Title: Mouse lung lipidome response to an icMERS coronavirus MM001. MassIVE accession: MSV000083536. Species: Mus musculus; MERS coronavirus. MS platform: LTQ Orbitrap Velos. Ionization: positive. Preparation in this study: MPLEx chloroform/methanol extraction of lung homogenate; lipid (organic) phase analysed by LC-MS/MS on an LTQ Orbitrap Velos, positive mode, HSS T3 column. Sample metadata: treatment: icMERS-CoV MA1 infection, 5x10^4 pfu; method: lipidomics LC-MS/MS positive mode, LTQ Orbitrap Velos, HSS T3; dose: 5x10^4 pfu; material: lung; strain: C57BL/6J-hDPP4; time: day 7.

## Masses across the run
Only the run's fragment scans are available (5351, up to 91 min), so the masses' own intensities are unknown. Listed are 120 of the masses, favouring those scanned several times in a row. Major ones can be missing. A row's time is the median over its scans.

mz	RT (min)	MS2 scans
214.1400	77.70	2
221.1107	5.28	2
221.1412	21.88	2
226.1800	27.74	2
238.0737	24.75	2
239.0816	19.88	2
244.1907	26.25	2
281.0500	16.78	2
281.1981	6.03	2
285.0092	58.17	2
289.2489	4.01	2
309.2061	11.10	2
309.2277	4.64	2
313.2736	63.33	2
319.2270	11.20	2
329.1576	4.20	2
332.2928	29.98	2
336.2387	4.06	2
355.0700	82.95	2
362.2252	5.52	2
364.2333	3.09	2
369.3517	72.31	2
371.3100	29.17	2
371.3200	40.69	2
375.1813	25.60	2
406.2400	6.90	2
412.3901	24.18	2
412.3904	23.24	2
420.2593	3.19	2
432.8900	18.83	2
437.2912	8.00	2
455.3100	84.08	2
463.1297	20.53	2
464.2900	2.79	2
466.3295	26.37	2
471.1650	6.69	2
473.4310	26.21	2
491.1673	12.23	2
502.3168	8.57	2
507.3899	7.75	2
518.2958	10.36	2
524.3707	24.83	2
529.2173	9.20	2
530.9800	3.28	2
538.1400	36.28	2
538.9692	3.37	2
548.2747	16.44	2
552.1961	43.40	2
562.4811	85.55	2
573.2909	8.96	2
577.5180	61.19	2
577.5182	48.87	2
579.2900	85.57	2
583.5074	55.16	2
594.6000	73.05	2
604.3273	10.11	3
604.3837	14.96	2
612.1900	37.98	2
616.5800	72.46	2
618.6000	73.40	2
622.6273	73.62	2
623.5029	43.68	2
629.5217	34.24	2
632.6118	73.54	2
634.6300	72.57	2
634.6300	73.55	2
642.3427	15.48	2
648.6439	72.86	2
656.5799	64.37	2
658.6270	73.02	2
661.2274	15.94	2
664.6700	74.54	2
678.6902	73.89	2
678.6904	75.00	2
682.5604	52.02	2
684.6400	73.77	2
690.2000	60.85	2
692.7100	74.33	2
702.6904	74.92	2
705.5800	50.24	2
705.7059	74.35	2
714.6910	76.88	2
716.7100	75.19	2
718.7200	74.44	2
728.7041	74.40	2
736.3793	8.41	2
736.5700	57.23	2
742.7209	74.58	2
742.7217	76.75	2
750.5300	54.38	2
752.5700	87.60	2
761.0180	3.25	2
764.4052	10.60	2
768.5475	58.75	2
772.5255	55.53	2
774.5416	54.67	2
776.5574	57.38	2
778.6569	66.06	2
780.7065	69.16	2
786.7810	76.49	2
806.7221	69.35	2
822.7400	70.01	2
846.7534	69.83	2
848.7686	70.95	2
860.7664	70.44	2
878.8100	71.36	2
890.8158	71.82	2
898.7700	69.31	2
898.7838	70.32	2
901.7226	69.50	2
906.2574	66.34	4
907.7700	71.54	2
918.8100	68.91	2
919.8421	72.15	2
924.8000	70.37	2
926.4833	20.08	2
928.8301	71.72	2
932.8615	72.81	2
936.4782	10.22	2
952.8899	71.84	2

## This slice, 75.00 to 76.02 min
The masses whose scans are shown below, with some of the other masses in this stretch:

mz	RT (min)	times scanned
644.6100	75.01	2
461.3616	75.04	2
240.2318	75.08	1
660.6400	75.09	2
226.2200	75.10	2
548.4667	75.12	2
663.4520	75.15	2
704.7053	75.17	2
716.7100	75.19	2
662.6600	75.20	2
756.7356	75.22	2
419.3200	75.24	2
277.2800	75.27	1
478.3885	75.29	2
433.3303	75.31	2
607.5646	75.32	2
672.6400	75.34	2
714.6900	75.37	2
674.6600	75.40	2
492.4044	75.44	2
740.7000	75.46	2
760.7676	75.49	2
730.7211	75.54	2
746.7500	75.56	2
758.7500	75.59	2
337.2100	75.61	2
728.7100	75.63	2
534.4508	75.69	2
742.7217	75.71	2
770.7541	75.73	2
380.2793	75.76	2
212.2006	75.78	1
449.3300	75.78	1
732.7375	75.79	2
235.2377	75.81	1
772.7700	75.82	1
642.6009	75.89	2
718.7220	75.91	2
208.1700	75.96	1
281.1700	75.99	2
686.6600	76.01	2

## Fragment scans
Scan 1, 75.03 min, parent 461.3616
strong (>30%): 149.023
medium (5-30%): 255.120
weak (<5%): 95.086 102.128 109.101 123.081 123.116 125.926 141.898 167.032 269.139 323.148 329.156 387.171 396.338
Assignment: Ion formula probably C29H49O4+. The call may need more than this one scan. (p = 0.71).
Fragment ions: 95.086 C7H11+; 109.101 C8H13+; 149.023 C8H5O3+

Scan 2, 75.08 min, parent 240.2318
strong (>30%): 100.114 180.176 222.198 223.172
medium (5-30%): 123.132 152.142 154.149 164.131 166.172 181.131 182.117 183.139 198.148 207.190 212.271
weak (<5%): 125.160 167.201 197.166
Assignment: Ion formula probably C15H30NO+.

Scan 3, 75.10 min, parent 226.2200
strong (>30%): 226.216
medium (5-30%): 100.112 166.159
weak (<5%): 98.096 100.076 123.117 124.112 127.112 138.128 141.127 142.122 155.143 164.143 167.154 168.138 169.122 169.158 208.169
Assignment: No confident formula. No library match.

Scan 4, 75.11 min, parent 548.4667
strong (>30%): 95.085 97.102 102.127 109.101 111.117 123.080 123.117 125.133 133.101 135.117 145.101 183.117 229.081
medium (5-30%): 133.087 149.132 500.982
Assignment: Ion formula probably C34H62NO4+. (p = 0.54).
Fragment ions: 95.085 C7H11+; 97.102 C7H13+; 102.127 C6H16N+; 109.101 C8H13+; 111.117 C8H15+; 123.080 C8H11O+; 123.117 C9H15+; 125.133 C9H17+; 133.101 C10H13+; 135.117 C10H15+; 145.101 C11H13+; 149.132 C11H17+; 183.117 C14H15+

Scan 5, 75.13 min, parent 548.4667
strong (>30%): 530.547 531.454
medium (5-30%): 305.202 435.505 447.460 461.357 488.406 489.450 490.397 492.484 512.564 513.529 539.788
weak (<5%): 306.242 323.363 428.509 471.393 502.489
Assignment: Ion formula probably C34H62NO4+. A better scan would help confirm this.

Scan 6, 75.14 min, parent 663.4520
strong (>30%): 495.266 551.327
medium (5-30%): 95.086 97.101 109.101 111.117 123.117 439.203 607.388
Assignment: [M+H]+ of C42H63O4P, probably Tris(2,4-di-tert-butylphenyl)phosphate, CC(C)(C)c1ccc(OP(=O)(Oc2ccc(C(C)(C)C)cc2C(C)(C)C)Oc2ccc(C(C)(C)C)cc2C(C)(C)C)c(C(C)(C)C)c1. (p = 0.78). Likely class: Organic phosphoric acids and derivatives.
Fragment ions: 95.086 C7H11+; 97.101 C7H13+; 109.101 C8H13+; 111.117 C8H15+; 123.117 C9H15+; 439.203 C26H32O4P+; 495.266 C30H40O4P+; 551.327 C34H48O4P+; 607.388 C38H56O4P+ (loss of C4H8)
Possible structures for C42H63O4P [M+H]+ (probability): 78% Tris(2,4-di-tert-butylphenyl)phosphate, CC(C)(C)c1ccc(OP(=O)(Oc2ccc(C(C)(C)C)cc2C(C)(C)C)Oc2ccc(C(C)(C)C)cc2C(C)(C)C)c(C(C)(C)C)c1; 4% tris(3,5-ditert-butylphenyl) phosphate, CC(C)(C)c1cc(OP(=O)(Oc2cc(C(C)(C)C)cc(C(C)(C)C)c2)Oc2cc(C(C)(C)C)cc(C(C)(C)C)c2)cc(C(C)(C)C)c1; 18% something else

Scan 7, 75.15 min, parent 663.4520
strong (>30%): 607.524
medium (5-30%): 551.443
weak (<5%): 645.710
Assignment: Composition C42H64O4P+; not identified further. A better scan would help confirm this.

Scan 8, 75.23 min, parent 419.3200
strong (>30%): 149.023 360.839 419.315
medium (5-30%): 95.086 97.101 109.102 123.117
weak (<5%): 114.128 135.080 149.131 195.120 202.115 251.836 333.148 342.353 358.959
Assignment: Small ions: 123.117 C9H15+, 109.102 C8H13+, 97.101 C7H13+, 95.086 C7H11+. No confident formula. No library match.

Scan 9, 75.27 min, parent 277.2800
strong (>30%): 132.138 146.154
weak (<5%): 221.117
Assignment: No confident formula. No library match.

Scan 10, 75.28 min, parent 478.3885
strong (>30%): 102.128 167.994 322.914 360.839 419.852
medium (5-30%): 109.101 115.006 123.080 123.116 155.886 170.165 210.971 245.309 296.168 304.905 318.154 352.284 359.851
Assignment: Small ions: 170.165 C9H20N3+, 123.116 C9H15+, 109.101 C8H13+, 102.128 C6H16N+. No confident formula. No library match.

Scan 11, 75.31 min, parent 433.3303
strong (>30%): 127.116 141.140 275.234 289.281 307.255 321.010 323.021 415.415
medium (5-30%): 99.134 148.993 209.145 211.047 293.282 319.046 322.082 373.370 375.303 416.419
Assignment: Ion formula probably C27H45O4+. Much of the strong signal is not assigned to this ion.

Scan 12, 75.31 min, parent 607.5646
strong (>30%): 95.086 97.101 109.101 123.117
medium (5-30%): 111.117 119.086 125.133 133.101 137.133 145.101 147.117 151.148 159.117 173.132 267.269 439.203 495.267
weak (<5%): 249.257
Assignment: Composition C39H75O4+; not identified further. (p = 1.00). Likely class: Glycerolipids.
Fragment ions: 95.086 C7H11+; 97.101 C7H13+; 109.101 C8H13+; 111.117 C8H15+; 119.086 C9H11+; 123.117 C9H15+; 125.133 C9H17+; 133.101 C10H13+; 137.133 C10H17+; 145.101 C11H13+; 147.117 C11H15+; 151.148 C11H19+; 159.117 C12H15+; 173.132 C13H17+; 249.257 C18H33+; 267.269 C18H35O+

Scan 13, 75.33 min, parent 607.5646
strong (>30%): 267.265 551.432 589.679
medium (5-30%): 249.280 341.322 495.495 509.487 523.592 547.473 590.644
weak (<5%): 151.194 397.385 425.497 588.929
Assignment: Ion formula probably C39H75O4+.

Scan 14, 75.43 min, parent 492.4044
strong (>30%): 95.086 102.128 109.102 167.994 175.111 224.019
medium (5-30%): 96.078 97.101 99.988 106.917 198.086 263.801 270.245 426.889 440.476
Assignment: Ion formula probably C30H54NO4+. (p = 0.79).
Fragment ions: 95.086 C7H11+; 97.101 C7H13+; 102.128 C6H16N+; 109.102 C8H13+; 175.111 C12H15O+

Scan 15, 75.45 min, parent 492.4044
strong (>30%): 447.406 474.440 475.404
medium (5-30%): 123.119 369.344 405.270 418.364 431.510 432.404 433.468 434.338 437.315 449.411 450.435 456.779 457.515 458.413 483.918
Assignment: Ion formula probably C30H54NO4+.

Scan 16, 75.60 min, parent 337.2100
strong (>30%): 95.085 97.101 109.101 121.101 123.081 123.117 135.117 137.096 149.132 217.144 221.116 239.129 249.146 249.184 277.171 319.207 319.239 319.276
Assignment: Small ions: 149.132 C11H17+, 135.117 C10H15+, 123.117 C9H15+, 121.101 C9H13+, 109.101 C8H13+, 97.101 C7H13+, 95.085 C7H11+. No confident formula. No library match.

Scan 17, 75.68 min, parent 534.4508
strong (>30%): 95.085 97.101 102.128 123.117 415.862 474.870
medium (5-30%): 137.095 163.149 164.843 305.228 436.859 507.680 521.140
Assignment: Ion formula probably C33H60NO4+.

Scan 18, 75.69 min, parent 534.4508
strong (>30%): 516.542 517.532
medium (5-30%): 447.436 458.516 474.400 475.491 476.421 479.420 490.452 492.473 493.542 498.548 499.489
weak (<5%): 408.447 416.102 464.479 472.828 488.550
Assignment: Ion formula probably C33H60NO4+. A better scan would help confirm this.

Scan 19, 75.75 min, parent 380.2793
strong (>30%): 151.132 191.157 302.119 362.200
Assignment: Ion formula probably C22H38NO4+.

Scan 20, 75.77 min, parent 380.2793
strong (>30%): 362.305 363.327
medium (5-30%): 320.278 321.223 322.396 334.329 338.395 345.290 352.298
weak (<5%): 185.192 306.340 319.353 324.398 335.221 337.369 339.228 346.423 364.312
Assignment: Ion formula probably C22H38NO4+. Much of the strong signal is not assigned to this ion.

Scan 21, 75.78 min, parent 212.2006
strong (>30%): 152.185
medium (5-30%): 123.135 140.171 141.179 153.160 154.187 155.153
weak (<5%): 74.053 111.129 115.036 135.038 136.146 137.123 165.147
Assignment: Ion formula probably C13H26NO+. Much of the strong signal is not assigned to this ion.

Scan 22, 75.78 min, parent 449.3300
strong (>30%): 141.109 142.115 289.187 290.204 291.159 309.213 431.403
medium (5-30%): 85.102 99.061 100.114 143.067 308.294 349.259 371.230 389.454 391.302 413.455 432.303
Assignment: Precursor loses NH3 to 432.303. Small ions: 85.102 C6H13+. No confident formula. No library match.

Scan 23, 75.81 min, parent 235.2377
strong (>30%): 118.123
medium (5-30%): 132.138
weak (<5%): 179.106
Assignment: Composition C12H31N2O2+; not identified further. (p = 0.97).
Fragment ions: 118.123 C6H16NO+; 132.138 C7H18NO+

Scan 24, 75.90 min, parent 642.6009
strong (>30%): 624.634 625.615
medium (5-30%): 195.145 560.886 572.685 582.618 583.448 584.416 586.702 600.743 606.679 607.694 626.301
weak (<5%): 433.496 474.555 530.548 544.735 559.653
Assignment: Ion formula probably C39H80NO5+.

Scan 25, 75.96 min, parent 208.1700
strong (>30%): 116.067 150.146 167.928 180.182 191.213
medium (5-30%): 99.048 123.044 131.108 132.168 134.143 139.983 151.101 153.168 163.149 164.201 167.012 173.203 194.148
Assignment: Precursor loses CH3NO to 163.149. Small ions: 163.149 C12H19+. No confident formula. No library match.

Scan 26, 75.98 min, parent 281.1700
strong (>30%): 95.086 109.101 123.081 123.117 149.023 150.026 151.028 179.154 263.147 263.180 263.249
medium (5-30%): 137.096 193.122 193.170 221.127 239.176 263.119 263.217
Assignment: Small ions: 123.117 C9H15+, 109.101 C8H13+, 95.086 C7H11+. No confident formula. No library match.

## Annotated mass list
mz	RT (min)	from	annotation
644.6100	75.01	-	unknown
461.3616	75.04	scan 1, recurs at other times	tentatively C29H49O4+ (perhaps background, or a peak's tail)
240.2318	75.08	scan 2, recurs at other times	tentatively C15H30NO+ (perhaps background, or a peak's tail)
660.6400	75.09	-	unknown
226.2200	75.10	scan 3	unknown
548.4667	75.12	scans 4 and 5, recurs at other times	tentatively C34H62NO4+ (perhaps background, or a peak's tail)
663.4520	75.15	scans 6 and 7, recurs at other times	likely Tris(2,4-di-tert-butylphenyl)phosphate, C42H63O4P [M+H]+, usually a lab contaminant (perhaps background, or a peak's tail)
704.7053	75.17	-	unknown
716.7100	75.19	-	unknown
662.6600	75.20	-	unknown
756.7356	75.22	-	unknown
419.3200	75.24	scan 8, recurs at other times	unknown (perhaps background, or a peak's tail)
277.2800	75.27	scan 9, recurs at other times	unknown (perhaps background, or a peak's tail)
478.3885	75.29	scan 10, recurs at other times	unknown (perhaps background, or a peak's tail)
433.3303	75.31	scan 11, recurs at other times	tentatively C27H45O4+ (the spectrum may be mixed) (perhaps background, or a peak's tail)
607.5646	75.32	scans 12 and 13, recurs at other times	C39H75O4+ (perhaps background, or a peak's tail)
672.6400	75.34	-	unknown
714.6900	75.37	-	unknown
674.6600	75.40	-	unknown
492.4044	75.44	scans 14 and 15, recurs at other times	tentatively C30H54NO4+ (perhaps background, or a peak's tail)
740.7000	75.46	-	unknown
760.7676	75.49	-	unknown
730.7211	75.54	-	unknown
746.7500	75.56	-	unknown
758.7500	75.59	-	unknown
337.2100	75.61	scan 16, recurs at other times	unknown (perhaps background, or a peak's tail)
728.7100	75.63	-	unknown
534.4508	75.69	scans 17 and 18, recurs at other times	tentatively C33H60NO4+ (perhaps background, or a peak's tail)
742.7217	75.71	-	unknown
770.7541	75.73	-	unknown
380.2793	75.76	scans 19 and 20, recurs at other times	tentatively C22H38NO4+ (perhaps background, or a peak's tail)
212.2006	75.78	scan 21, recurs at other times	tentatively C13H26NO+ (the spectrum may be mixed) (perhaps background, or a peak's tail)
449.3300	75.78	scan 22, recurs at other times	unknown (perhaps background, or a peak's tail)
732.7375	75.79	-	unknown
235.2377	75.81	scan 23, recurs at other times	C12H31N2O2+ (perhaps background, or a peak's tail)
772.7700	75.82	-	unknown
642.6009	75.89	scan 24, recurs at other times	tentatively C39H80NO5+ (perhaps background, or a peak's tail)
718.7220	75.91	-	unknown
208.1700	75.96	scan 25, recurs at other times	unknown (perhaps background, or a peak's tail)
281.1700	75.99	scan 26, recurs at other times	unknown (perhaps background, or a peak's tail)
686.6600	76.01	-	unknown